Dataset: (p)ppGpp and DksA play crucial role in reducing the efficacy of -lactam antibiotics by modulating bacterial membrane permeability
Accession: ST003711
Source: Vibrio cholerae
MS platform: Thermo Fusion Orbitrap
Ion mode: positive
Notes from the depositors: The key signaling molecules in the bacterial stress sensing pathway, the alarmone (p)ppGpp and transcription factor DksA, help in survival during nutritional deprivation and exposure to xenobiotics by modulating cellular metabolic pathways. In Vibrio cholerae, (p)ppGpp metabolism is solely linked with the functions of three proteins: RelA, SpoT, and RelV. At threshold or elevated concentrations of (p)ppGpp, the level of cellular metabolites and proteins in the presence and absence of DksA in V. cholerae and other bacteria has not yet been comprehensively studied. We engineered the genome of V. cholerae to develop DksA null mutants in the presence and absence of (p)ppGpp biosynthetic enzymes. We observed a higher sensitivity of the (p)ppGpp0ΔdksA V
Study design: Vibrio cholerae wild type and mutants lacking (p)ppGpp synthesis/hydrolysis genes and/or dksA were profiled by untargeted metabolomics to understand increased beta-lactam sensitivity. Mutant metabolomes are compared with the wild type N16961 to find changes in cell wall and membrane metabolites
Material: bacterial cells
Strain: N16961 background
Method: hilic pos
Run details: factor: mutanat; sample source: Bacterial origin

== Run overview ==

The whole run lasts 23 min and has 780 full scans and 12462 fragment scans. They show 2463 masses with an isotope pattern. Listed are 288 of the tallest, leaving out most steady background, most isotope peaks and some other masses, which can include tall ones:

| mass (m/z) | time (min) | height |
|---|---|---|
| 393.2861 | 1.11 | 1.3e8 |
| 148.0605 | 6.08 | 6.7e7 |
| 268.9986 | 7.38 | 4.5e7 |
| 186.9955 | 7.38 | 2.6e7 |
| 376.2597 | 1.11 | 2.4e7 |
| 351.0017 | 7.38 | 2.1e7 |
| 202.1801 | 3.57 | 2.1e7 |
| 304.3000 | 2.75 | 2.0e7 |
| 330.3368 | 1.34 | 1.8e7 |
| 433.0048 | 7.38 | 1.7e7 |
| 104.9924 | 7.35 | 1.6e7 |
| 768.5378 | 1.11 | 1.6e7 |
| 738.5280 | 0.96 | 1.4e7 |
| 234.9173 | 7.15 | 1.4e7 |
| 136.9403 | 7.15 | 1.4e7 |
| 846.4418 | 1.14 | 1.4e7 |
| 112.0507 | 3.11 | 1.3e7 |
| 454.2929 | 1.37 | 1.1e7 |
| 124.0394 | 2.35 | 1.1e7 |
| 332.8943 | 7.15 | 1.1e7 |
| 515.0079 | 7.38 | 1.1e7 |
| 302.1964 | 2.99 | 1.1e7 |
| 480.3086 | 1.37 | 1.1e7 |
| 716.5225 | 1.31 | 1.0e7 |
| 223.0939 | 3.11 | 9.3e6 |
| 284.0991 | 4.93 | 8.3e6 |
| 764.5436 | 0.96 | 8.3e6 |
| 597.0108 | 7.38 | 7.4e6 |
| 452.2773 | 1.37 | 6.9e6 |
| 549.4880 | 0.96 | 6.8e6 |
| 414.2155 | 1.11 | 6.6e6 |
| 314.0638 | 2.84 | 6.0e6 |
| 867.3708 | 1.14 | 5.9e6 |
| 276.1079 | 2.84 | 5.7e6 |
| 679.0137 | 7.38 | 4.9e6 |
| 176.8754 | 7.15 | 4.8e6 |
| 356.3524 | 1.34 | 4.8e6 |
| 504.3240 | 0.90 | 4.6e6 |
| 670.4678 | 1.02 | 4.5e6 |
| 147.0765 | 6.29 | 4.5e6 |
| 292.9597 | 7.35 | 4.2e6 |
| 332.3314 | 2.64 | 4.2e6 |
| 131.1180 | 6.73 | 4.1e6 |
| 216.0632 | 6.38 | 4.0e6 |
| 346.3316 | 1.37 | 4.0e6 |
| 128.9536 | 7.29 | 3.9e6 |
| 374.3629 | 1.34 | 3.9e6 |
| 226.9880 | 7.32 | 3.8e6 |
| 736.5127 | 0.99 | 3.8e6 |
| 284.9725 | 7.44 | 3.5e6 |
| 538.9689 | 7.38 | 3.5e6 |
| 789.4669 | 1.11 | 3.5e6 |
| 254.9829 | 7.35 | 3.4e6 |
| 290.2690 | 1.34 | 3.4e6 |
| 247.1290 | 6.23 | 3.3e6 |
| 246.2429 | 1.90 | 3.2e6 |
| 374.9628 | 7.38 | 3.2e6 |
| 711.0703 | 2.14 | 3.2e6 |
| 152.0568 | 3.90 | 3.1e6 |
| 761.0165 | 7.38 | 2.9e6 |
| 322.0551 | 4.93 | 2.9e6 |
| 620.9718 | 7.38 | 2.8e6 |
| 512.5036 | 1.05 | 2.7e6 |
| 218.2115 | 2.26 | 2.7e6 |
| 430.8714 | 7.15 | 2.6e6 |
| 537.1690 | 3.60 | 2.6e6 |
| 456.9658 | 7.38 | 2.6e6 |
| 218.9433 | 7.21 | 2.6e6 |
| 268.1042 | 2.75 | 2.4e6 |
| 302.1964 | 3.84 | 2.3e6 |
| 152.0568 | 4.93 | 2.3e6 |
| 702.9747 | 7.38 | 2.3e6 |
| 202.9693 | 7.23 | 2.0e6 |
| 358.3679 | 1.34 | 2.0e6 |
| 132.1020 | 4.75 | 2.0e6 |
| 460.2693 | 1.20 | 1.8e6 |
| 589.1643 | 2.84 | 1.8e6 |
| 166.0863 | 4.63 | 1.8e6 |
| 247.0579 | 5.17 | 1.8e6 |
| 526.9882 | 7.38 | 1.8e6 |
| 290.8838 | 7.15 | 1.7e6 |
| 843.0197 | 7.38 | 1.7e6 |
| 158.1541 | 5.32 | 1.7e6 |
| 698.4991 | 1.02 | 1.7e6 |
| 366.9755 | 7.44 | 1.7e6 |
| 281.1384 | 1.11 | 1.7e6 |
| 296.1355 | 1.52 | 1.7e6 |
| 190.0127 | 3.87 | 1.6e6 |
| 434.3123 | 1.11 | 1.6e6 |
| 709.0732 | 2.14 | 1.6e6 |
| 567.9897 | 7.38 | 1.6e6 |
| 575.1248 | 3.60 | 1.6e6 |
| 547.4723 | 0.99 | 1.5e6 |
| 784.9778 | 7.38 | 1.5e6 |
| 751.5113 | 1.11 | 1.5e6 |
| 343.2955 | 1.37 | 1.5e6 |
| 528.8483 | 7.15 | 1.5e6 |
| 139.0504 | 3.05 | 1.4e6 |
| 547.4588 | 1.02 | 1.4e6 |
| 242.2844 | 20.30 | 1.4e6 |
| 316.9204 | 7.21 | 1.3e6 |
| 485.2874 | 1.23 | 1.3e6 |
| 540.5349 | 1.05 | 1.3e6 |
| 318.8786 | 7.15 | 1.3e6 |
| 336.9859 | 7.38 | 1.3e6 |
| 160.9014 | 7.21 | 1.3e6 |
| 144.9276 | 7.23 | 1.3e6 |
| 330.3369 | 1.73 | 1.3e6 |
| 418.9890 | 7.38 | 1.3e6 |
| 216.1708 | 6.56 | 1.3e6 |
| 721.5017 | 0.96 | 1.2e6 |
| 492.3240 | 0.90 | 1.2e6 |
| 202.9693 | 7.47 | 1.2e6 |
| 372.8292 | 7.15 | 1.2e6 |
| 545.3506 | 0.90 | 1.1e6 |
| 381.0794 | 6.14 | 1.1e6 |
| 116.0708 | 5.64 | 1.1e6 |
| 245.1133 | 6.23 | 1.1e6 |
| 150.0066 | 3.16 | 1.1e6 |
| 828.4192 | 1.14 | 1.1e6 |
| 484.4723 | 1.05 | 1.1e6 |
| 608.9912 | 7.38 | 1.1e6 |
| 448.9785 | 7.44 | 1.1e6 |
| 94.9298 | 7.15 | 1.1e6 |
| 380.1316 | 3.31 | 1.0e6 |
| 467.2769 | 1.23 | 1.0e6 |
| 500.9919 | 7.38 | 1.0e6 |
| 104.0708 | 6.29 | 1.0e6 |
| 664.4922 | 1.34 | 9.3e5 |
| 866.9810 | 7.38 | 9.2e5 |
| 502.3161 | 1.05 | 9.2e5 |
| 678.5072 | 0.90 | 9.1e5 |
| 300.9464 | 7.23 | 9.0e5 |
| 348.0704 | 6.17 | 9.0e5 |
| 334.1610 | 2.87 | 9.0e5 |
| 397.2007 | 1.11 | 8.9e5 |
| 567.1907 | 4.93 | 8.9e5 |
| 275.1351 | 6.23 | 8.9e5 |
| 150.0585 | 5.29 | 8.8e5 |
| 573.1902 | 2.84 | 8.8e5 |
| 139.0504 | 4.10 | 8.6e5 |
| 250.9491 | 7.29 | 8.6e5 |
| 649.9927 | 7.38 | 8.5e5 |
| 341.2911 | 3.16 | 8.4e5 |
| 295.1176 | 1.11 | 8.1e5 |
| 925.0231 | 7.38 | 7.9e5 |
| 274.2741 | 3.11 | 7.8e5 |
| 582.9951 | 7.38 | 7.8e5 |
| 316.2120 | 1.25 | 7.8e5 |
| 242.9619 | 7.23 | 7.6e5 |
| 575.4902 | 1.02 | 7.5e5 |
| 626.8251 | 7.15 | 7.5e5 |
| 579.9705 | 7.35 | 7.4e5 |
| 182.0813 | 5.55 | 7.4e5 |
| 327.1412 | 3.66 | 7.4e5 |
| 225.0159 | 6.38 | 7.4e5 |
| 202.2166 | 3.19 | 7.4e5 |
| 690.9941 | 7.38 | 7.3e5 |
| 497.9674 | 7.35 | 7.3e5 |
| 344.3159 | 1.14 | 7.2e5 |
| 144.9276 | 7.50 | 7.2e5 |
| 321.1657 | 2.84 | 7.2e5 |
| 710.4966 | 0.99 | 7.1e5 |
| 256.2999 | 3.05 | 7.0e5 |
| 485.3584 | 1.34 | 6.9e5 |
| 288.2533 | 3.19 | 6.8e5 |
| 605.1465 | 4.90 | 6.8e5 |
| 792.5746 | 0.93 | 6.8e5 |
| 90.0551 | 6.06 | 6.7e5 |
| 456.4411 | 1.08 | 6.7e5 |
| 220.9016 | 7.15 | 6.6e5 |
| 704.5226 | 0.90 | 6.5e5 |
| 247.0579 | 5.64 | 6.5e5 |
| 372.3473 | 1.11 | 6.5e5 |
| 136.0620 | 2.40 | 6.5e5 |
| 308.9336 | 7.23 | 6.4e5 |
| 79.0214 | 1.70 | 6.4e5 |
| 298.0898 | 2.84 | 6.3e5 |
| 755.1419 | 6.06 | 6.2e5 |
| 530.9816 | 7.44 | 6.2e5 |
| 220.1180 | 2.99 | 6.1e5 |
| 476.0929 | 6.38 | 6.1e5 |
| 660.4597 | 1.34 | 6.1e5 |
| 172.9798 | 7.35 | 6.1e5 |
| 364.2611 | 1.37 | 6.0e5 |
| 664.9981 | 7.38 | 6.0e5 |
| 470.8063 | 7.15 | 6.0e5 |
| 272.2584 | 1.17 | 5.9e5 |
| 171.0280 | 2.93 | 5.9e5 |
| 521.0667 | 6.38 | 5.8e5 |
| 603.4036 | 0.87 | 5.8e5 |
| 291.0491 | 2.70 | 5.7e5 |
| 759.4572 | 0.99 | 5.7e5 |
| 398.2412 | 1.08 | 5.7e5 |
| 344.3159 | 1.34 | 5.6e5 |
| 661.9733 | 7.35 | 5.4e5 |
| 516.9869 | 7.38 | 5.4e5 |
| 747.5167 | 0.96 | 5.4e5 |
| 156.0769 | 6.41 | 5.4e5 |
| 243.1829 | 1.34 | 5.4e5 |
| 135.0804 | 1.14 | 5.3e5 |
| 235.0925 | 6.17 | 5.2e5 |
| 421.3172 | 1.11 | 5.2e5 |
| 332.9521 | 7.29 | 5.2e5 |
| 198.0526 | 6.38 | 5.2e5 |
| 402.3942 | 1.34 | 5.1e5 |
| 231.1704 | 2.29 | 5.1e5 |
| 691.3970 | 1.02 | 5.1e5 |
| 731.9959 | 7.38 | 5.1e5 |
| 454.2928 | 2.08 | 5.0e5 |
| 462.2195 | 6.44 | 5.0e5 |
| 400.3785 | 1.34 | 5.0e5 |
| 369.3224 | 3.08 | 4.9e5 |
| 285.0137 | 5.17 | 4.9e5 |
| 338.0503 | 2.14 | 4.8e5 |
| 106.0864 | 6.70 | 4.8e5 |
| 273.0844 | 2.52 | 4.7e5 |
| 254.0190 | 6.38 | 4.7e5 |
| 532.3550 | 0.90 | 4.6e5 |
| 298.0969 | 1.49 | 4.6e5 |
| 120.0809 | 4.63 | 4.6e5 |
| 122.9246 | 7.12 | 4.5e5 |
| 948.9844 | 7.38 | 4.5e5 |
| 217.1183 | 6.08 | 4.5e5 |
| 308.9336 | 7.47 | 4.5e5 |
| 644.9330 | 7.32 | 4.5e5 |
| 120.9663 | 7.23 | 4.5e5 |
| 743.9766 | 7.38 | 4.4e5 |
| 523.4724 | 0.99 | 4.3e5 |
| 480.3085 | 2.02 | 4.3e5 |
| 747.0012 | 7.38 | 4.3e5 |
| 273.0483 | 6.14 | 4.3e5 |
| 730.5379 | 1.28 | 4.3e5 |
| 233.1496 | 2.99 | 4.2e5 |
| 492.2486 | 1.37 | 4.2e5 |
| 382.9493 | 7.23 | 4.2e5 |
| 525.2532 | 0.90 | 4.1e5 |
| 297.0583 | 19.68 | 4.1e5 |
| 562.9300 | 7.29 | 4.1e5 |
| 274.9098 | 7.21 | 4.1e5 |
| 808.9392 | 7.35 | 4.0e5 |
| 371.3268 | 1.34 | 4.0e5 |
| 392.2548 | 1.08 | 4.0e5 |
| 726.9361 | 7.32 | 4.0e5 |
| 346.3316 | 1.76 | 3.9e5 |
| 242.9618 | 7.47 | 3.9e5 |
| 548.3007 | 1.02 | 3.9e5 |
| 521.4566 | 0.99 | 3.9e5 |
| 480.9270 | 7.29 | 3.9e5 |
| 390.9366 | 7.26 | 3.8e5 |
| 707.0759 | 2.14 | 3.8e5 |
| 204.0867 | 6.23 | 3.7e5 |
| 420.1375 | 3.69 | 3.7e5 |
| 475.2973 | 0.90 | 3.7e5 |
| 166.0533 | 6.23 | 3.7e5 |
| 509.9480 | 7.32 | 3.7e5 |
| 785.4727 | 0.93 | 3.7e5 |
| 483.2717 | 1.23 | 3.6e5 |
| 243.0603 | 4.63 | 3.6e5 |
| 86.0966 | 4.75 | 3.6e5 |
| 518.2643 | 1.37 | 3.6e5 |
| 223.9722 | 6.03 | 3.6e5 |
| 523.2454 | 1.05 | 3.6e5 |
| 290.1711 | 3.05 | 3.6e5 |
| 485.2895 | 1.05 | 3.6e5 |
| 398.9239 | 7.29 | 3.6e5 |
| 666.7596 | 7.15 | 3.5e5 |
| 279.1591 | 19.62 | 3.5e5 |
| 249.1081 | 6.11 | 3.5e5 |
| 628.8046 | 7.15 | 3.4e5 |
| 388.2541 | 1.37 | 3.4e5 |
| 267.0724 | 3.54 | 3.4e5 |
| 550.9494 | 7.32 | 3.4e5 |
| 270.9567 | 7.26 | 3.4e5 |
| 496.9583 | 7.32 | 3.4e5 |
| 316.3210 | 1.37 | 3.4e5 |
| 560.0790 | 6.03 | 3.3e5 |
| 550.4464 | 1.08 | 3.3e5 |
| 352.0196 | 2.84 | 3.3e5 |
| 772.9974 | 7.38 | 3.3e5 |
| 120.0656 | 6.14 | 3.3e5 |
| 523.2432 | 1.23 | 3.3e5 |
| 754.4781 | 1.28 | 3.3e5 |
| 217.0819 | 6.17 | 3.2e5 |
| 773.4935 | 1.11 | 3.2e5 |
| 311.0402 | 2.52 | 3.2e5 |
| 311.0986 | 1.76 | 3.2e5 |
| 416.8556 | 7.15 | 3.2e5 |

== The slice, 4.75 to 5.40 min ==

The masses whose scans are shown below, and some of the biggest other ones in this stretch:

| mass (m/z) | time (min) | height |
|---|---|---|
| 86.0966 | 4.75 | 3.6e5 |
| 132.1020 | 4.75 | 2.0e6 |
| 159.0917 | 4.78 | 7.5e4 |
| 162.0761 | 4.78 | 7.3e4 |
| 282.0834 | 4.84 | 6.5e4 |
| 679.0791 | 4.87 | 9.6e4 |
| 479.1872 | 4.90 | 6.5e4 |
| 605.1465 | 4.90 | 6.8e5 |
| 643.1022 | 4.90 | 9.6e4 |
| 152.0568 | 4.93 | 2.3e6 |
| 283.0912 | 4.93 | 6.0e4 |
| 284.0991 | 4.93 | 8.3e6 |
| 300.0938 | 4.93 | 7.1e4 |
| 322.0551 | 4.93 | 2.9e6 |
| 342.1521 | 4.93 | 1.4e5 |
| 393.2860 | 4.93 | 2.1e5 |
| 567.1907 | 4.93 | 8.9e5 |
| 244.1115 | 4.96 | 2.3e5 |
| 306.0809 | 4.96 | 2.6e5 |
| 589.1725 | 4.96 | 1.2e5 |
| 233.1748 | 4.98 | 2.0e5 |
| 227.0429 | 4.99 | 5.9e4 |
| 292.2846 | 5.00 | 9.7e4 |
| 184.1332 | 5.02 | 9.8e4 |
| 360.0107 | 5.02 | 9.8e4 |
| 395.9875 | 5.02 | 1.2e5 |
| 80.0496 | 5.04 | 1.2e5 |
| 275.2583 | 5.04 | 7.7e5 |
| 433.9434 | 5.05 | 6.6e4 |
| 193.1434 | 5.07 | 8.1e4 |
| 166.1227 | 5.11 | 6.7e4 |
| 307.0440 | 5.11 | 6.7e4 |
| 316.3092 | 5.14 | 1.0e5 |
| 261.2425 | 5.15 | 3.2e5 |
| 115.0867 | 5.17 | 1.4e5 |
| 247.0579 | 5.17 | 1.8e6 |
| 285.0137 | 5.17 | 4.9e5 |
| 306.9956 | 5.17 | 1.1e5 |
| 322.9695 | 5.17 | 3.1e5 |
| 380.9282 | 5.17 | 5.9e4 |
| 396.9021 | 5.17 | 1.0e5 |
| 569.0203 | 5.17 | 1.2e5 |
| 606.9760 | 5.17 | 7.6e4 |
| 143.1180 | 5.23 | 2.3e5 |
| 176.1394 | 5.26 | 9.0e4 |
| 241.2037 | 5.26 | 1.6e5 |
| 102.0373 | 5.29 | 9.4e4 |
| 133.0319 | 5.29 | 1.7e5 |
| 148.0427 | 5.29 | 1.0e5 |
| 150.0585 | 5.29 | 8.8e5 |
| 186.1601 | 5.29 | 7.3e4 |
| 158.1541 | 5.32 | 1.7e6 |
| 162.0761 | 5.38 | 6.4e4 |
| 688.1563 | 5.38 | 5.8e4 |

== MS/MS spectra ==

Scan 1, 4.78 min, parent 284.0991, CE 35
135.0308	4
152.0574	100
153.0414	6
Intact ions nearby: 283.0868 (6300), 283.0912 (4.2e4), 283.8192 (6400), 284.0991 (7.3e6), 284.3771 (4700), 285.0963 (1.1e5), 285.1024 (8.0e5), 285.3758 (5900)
C10H14N5O5+; most likely C10H13N5O5 as [M+H]+. No structure assigned. Estimated probability 1.00.
Structure candidates for C10H13N5O5 [M+H]+, most likely first: Guanosine, Nc1nc2c(ncn2C2OC(CO)C(O)C2O)c(=O)[nH]1, p=0.43; other, p=0.57
Peaks: 135.0308: C5H3N4O+ (C5H11NO4 lost); 152.0574: C5H6N5O+ (C5H8O4 lost); 153.0414: C5H5N4O2+ (C5H9NO3 lost)

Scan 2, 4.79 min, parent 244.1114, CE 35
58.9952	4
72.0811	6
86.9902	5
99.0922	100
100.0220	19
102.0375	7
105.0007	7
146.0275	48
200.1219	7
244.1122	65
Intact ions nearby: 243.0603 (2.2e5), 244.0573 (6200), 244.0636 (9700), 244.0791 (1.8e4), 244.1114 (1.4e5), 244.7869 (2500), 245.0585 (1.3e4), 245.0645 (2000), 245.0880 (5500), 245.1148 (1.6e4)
Tentative composition C10H18N3O2S+. Estimated probability 0.81.
Peaks: 58.9952: C2H3S+ (C8H15N3O2 lost); 72.0811: C4H10N+ (C6H8N2O2S lost); 86.9902: C3H3OS+ (C7H15N3O lost); 99.0922: C5H11N2+ (C5H7NO2S lost); 100.0220: C4H6NS+ (C6H12N2O2 lost); 102.0375: C4H8NS+ (C6H10N2O2 lost); 105.0007: C3H5O2S+ (C7H13N3 lost); 146.0275: C5H8NO2S+ (C5H10N2 lost); 200.1219: C9H18N3S+ (CO2 lost); 244.1122: precursor

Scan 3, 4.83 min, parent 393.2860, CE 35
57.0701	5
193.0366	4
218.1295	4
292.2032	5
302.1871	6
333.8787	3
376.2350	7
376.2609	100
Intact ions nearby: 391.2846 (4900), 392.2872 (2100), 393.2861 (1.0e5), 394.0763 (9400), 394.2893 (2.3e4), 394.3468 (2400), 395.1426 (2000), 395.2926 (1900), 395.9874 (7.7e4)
C21H37N4O3+; most likely C21H33N3O3 as [M+NH4]+. No structure assigned. Estimated probability 0.75. Likely class: Benzene and substituted derivatives.
Structure candidates for C21H33N3O3 [M+NH4]+, most likely first: CC(C)(C)C(=O)Nc1cc(NC(=O)C(C)(C)C)cc(NC(=O)C(C)(C)C)c1, p=0.35; other, p=0.65
Peaks: 57.0701: C4H9+; 218.1295: C12H16N3O+ (C9H21NO2 lost); 292.2032: C16H26N3O2+ (C5H11NO lost); 376.2609: C21H34N3O3+ (NH3 lost)

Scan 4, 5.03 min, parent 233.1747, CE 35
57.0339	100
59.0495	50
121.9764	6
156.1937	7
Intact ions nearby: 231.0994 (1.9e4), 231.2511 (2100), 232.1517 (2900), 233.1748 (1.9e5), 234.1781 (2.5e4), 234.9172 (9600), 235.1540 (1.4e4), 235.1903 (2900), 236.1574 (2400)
The ion is C12H25O4+. Estimated probability 0.97.
Structure candidates, most likely first: Tetrapropylene glycol, CC(O)COC(C)COC(C)COC(C)CO as [M+H-H2O]+, p=0.06; 3-[3-(3-prop-2-enoxypropoxy)propoxy]propan-1-ol, C=CCOCCCOCCCOCCCO as [M+H]+, p=0.06; CC=COC(C)COCC(C)OCC(C)O as [M+H]+ (in silico), p=0.04; other, p=0.84
Peaks: 57.0339: C3H5O+ (C9H20O3 lost); 59.0495: C3H7O+ (C9H18O3 lost)

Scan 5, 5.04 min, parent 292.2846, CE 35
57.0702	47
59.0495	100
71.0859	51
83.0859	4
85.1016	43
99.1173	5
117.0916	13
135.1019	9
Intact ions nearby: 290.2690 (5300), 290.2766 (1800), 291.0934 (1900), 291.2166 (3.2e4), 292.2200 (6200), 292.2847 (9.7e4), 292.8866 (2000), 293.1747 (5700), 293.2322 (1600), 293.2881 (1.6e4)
C16H38NO3+; most likely C16H34O3 as [M+NH4]+. No structure assigned. Estimated probability 0.95.
Peaks: 57.0702: C4H9+; 59.0495: C3H7O+; 71.0859: C5H11+; 85.1016: C6H13+; 99.1173: C7H15+; 117.0916: C6H13O2+; 135.1019: C6H15O3+ (C10H23N lost)

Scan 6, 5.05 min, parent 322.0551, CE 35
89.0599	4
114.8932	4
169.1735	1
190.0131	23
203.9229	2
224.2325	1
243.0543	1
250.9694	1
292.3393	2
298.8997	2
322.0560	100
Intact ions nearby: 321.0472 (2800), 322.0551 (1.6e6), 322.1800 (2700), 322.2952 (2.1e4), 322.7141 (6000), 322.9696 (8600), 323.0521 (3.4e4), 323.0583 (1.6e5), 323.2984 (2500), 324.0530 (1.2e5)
This mass peaks at the same time as that of scan 1, and the two masses fit one molecule, C10H13N5O5, as [M+H]+ there and [M+K]+ here. That would make the ion C10H13KN5O5+.
Peaks: 89.0599: C4H9O2+; 190.0131: C5H5KN5O+ (C5H8O4 lost); 322.0560: precursor

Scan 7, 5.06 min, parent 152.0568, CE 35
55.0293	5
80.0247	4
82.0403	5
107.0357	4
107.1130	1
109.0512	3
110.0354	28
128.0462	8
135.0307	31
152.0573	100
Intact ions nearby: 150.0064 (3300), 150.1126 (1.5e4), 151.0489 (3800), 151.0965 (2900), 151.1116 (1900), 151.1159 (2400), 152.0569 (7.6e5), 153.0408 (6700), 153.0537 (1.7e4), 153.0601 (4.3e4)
This mass peaks at the same time as that of scan 1, whose fragments include this mass, so it may be a piece broken off in the ion source. From this scan alone: The ion is C5H6N5O+. Estimated probability 1.00.
Peaks: 55.0293: C2H3N2+ (C3H3N3O lost); 80.0247: C3H2N3+ (C2H4N2O lost); 82.0403: C3H4N3+ (C2H2N2O lost); 107.0357: C4H3N4+ (CH3NO lost); 109.0512: C4H5N4+ (HNCO lost); 110.0354: C4H4N3O+ (CH2N2 lost); 135.0307: C5H3N4O+ (NH3 lost); 152.0573: precursor

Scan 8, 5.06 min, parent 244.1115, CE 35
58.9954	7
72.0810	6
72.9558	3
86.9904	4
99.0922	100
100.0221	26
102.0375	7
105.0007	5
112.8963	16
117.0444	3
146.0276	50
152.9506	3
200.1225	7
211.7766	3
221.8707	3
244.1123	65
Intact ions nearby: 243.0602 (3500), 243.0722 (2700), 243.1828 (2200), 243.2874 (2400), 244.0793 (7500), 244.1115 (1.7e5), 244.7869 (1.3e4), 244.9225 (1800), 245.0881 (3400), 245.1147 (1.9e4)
Tentative composition C10H18N3O2S+. Estimated probability 0.81.
Peaks: 58.9954: C2H3S+ (C8H15N3O2 lost); 72.0810: C4H10N+ (C6H8N2O2S lost); 99.0922: C5H11N2+ (C5H7NO2S lost); 100.0221: C4H6NS+ (C6H12N2O2 lost); 102.0375: C4H8NS+ (C6H10N2O2 lost); 105.0007: C3H5O2S+ (C7H13N3 lost); 146.0276: C5H8NO2S+ (C5H10N2 lost); 200.1225: C9H18N3S+ (CO2 lost); 244.1123: precursor

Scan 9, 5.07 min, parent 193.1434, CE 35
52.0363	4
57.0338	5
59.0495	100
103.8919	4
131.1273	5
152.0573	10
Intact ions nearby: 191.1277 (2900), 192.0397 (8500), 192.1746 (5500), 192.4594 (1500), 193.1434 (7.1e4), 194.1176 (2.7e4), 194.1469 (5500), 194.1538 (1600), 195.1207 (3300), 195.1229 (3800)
C9H21O4+; most likely C9H20O4 as [M+H]+. No structure assigned. Estimated probability 0.98.
Structure candidates for C9H20O4 [M+H]+, most likely first: 2-[2-(2-hydroxypropoxy)propoxy]propan-1-ol, CC(O)COC(C)COC(C)CO, p=0.15; 3-[3-(3-hydroxypropoxy)propoxy]propan-1-ol, OCCCOCCCOCCCO, p=0.04; other, p=0.81
Peaks: 57.0338: C3H5O+; 59.0495: C3H7O+ (C6H14O3 lost)

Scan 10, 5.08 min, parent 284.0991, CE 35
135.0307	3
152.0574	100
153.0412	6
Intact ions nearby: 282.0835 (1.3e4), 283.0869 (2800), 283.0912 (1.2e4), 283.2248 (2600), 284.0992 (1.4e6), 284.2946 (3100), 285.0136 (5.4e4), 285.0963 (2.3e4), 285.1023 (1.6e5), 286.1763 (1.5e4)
C10H14N5O5+; most likely C10H13N5O5 as [M+H]+. No structure assigned. Estimated probability 1.00.
Structure candidates for C10H13N5O5 [M+H]+, most likely first: Guanosine, Nc1nc2c(ncn2C2OC(CO)C(O)C2O)c(=O)[nH]1, p=0.43; other, p=0.57
Peaks: 152.0574: C5H6N5O+ (C5H8O4 lost); 153.0412: C5H5N4O2+ (C5H9NO3 lost)

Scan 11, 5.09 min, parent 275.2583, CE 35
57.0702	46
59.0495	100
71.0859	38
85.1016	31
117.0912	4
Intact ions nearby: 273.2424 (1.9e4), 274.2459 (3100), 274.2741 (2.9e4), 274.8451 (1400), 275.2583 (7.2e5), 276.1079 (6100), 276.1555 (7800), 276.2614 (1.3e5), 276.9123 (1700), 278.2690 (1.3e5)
C16H35O3+; most likely C16H34O3 as [M+H]+. No structure assigned. Estimated probability 0.99.
Structure candidates for C16H34O3 [M+H]+, most likely first: 1-(1-decoxypropan-2-yloxy)propan-2-ol, CCCCCCCCCCOCC(C)OCC(C)O, p=0.11; CC(C)CCCC(C)CCOCC(C)OCC(C)O (in silico), p=0.08; other, p=0.81
Peaks: 57.0702: C4H9+; 59.0495: C3H7O+; 71.0859: C5H11+; 85.1016: C6H13+ (C10H22O3 lost)

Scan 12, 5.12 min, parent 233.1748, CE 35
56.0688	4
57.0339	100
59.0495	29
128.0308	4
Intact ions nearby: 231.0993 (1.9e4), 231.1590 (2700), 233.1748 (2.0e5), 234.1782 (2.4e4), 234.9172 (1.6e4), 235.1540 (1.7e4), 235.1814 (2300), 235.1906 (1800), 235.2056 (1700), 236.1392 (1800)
The ion is C12H25O4+. Estimated probability 0.97.
Peaks: 57.0339: C3H5O+ (C9H20O3 lost); 59.0495: C3H7O+ (C9H18O3 lost)

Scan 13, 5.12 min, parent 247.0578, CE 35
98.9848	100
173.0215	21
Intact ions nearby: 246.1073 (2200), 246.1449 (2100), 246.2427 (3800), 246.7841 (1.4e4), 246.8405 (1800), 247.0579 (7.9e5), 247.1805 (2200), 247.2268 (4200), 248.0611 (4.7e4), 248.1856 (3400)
[M+H]+ of C6H15O8P, probably glycero-3-phospho-(1'-glycerol), O=P(O)(OCC(O)CO)OCC(O)CO. Estimated probability 0.72.
Structure candidates for C6H15O8P [M+H]+, most likely first: glycero-3-phospho-(1'-glycerol), O=P(O)(OCC(O)CO)OCC(O)CO, p=0.72; O=P(O)(OCC(O)CO)OC(CO)CO, p=0.04; other, p=0.24
Peaks: 98.9848: H4O4P+ (C6H12O4 lost); 173.0215: C3H10O6P+ (C3H6O2 lost)

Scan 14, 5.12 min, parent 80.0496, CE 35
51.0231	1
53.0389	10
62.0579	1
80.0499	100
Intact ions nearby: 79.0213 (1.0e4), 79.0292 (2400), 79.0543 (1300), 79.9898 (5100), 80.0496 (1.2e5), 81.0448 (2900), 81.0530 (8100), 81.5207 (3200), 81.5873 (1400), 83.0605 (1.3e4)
The ion is C5H6N+. Estimated probability 1.00.
Peaks: 51.0231: C4H3+ (CH3N lost); 53.0389: C4H5+ (HCN lost); 80.0499: precursor

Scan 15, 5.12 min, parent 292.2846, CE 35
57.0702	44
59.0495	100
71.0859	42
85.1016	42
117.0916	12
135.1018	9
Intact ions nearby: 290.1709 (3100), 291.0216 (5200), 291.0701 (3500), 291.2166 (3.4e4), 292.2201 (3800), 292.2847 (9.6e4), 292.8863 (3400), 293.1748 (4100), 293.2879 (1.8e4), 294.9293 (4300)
C16H38NO3+; most likely C16H34O3 as [M+NH4]+. No structure assigned. Estimated probability 0.95.
Peaks: 57.0702: C4H9+; 59.0495: C3H7O+; 71.0859: C5H11+; 85.1016: C6H13+; 117.0916: C6H13O2+; 135.1018: C6H15O3+ (C10H23N lost)

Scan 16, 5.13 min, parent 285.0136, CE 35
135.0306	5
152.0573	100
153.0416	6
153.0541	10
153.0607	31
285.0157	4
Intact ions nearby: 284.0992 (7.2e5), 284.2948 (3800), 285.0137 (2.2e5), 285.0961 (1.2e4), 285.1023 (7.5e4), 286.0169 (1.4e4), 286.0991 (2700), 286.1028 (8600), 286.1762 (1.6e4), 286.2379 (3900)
Appears at about the same time as scan 13, and the two masses fit one molecule, C6H15O8P, as [M+H]+ there and [M+K]+ here. That would make the ion C6H15KO8P+.

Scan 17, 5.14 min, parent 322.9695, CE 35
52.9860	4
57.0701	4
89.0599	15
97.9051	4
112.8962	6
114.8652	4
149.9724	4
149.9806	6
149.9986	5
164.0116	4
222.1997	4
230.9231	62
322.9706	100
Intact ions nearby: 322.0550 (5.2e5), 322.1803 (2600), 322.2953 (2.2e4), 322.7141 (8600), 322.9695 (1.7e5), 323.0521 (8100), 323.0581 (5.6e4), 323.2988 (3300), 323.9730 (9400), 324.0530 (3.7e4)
Reads as inorganic or metal-containing ion. Estimated probability 0.80.

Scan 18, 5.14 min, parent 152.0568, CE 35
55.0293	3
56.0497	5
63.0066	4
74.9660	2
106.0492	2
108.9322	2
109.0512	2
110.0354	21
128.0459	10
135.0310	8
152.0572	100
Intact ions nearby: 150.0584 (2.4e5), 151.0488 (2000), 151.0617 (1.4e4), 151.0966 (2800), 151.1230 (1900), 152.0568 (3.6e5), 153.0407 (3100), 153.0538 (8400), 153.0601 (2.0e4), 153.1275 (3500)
This mass peaks at the same time as that of scan 1, whose fragments include this mass, so it may be a piece broken off in the ion source. Without that clue: The ion is C5H6N5O+. Estimated probability 1.00. Likely class: Imidazopyrimidines.
Peaks: 55.0293: C2H3N2+ (C3H3N3O lost); 56.0497: C3H6N+ (C2N4O lost); 109.0512: C4H5N4+ (HNCO lost); 110.0354: C4H4N3O+ (CH2N2 lost); 135.0310: C5H3N4O+ (NH3 lost); 152.0572: precursor

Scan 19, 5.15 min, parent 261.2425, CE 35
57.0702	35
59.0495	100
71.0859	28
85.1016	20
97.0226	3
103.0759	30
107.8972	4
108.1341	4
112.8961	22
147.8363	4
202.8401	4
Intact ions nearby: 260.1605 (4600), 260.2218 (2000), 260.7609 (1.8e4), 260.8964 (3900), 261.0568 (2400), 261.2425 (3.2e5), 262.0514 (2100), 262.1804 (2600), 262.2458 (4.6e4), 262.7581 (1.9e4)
C15H33O3+; most likely C15H32O3 as [M+H]+. No structure assigned. Estimated probability 0.97.
Structure candidates for C15H32O3 [M+H]+, most likely first: 1-[2-(2-methoxyethoxy)ethoxy]decane, CCCCCCCCCCOCCOCCOC, p=0.45; other, p=0.55
Peaks: 57.0702: C4H9+; 59.0495: C3H7O+; 71.0859: C5H11+ (C10H22O3 lost); 85.1016: C6H13+ (C9H20O3 lost); 103.0759: C5H11O2+ (C10H22O lost)

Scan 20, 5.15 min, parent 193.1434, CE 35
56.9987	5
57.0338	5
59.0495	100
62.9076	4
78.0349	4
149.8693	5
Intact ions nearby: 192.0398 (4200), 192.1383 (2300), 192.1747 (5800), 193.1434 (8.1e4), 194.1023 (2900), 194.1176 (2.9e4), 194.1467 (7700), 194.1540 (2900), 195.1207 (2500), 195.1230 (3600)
The ion is C9H21O4+. Estimated probability 0.93.
Structure candidates for C9H20O4 [M+H]+, most likely first: 2-[2-(2-hydroxypropoxy)propoxy]propan-1-ol, CC(O)COC(C)COC(C)CO, p=0.26; CC(CO)OCCCOCCCO (in silico), p=0.04; CCOCCC(OCC)OCCO (in silico), p=0.03; other, p=0.67
Peaks: 57.0338: C3H5O+; 59.0495: C3H7O+ (C6H14O3 lost)

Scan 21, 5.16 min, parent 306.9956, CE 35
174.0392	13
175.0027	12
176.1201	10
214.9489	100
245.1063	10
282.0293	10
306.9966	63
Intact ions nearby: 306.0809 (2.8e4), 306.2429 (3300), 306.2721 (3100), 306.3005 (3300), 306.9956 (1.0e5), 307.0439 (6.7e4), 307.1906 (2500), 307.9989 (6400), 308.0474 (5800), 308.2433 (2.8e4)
Reads as inorganic or metal-containing ion. This scan alone may not settle the call. Estimated probability 0.78.

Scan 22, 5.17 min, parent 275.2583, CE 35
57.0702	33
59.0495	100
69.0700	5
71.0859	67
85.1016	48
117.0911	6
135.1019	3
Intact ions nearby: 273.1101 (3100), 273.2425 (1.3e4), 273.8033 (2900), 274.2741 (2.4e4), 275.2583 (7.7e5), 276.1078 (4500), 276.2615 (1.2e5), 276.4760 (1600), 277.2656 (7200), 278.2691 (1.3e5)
C16H35O3+; most likely C16H34O3 as [M+H]+. No structure assigned. Estimated probability 0.99.
Structure candidates for C16H34O3 [M+H]+, most likely first: 1-(1-decoxypropan-2-yloxy)propan-2-ol, CCCCCCCCCCOCC(C)OCC(C)O, p=0.11; CC(C)CCCC(C)CCOCC(C)OCC(C)O (in silico), p=0.08; other, p=0.81
Peaks: 57.0702: C4H9+; 59.0495: C3H7O+; 69.0700: C5H9+; 71.0859: C5H11+; 85.1016: C6H13+ (C10H22O3 lost); 117.0911: C6H13O2+ (C10H22O lost)

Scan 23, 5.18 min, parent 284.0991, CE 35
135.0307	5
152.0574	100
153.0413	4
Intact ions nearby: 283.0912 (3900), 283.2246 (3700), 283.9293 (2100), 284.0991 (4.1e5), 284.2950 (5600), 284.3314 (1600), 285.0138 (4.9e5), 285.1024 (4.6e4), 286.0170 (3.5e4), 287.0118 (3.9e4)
C10H14N5O5+; most likely C10H13N5O5 as [M+H]+. No structure assigned. Estimated probability 1.00.
Structure candidates for C10H13N5O5 [M+H]+, most likely first: Guanosine, Nc1nc2c(ncn2C2OC(CO)C(O)C2O)c(=O)[nH]1, p=0.43; other, p=0.57
Peaks: 135.0307: C5H3N4O+ (C5H11NO4 lost); 152.0574: C5H6N5O+ (C5H8O4 lost); 153.0413: C5H5N4O2+ (C5H9NO3 lost)

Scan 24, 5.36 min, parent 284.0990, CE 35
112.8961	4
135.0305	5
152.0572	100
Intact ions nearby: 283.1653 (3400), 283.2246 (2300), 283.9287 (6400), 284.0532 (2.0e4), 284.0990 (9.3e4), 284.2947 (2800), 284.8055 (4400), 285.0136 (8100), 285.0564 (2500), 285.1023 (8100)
C10H14N5O5+; most likely C10H13N5O5 as [M+H]+. No structure assigned. Estimated probability 0.99. Likely class: Purine nucleosides.
Structure candidates for C10H13N5O5 [M+H]+, most likely first: Guanosine, Nc1nc2c(ncn2C2OC(CO)C(O)C2O)c(=O)[nH]1, p=0.43; other, p=0.57
Peaks: 135.0305: C5H3N4O+ (C5H11NO4 lost); 152.0572: C5H6N5O+ (C5H8O4 lost)

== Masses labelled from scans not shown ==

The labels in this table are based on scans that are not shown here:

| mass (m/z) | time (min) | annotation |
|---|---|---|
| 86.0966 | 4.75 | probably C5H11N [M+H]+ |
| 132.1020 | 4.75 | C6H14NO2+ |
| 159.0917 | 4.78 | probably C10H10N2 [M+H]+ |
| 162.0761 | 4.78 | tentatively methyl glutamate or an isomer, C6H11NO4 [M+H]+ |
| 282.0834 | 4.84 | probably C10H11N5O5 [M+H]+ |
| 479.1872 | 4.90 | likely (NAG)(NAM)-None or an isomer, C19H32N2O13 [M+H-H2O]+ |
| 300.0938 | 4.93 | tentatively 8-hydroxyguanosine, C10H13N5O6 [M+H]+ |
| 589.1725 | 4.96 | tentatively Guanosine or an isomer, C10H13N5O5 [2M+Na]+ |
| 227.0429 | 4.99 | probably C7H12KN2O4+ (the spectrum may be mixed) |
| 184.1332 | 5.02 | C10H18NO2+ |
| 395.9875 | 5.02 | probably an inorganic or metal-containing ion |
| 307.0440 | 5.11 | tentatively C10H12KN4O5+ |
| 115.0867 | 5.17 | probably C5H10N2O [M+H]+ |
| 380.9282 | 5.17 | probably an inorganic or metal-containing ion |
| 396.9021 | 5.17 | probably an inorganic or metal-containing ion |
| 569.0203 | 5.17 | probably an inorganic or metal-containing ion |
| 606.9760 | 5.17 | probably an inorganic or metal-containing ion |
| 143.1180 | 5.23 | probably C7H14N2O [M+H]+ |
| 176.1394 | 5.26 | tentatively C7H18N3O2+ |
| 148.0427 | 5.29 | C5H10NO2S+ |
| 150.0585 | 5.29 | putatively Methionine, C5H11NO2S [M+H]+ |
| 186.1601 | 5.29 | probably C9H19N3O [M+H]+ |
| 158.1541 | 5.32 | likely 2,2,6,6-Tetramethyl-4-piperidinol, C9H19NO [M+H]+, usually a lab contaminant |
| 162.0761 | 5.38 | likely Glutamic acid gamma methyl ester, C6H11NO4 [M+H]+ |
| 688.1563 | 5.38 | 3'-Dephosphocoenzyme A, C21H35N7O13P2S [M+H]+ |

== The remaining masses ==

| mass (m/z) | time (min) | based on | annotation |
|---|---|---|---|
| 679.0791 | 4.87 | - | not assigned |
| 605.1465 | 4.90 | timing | probably [2M+K]+ of the molecule that gives 589.1725 (tentatively Guanosine or an isomer) |
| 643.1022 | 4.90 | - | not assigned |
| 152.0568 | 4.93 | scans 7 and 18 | C5H6N5O+ |
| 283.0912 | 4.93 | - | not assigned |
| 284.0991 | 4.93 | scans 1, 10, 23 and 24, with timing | probably [M+H]+ of the molecule that gives 589.1725 (tentatively Guanosine or an isomer) |
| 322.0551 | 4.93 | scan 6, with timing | probably [M+K]+ of the molecule that gives 589.1725 (tentatively Guanosine or an isomer) |
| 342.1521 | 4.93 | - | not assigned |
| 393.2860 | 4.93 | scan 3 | probably C21H33N3O3 [M+NH4]+ |
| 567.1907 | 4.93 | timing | probably [2M+H]+ of the molecule that gives 589.1725 (tentatively Guanosine or an isomer) |
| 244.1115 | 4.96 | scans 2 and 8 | tentatively C10H18N3O2S+ |
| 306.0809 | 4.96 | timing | probably [M+Na]+ of the molecule that gives 589.1725 (tentatively Guanosine or an isomer) |
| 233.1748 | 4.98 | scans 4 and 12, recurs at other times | C12H25O4+ (perhaps background, or a peak's tail) |
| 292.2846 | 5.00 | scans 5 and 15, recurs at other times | probably C16H34O3 [M+NH4]+ (perhaps background, or a peak's tail) |
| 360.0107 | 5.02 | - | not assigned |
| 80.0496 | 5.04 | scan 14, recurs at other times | C5H6N+ (perhaps background, or a peak's tail) |
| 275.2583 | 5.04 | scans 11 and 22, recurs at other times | probably C16H34O3 [M+H]+ (perhaps background, or a peak's tail) |
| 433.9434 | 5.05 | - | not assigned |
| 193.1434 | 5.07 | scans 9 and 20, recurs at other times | probably C9H20O4 [M+H]+ (perhaps background, or a peak's tail) |
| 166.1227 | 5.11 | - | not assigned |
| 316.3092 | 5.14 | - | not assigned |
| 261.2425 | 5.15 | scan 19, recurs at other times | probably C15H32O3 [M+H]+ (perhaps background, or a peak's tail) |
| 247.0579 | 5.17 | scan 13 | likely glycero-3-phospho-(1'-glycerol), C6H15O8P [M+H]+ |
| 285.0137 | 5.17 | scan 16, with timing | probably [M+K]+ of the molecule that gives 247.0579 (likely glycero-3-phospho-(1'-glycerol)) |
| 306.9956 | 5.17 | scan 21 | probably an inorganic or metal-containing ion |
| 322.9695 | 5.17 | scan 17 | probably an inorganic or metal-containing ion |
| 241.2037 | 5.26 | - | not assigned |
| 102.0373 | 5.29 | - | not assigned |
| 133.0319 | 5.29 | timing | probably [M+H-NH3]+ of the molecule that gives 150.0585 (putatively Methionine) |

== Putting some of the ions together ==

- At 4.96 min, 6 masses probably come from one molecule, tentatively Guanosine or an isomer (C10H13N5O5): 589.1725 [2M+Na]+, 284.0991 [M+H]+, 306.0809 [M+Na]+, 322.0551 [M+K]+, 567.1907 [2M+H]+ and 605.1465 [2M+K]+.
- At 5.17 min, 2 masses probably come from one molecule, likely glycero-3-phospho-(1'-glycerol) (C6H15O8P): 247.0579 [M+H]+ and 285.0137 [M+K]+.
- At 5.29 min, 2 masses probably come from one molecule, putatively Methionine (C5H11NO2S): 150.0585 [M+H]+ and 133.0319 [M+H-NH3]+.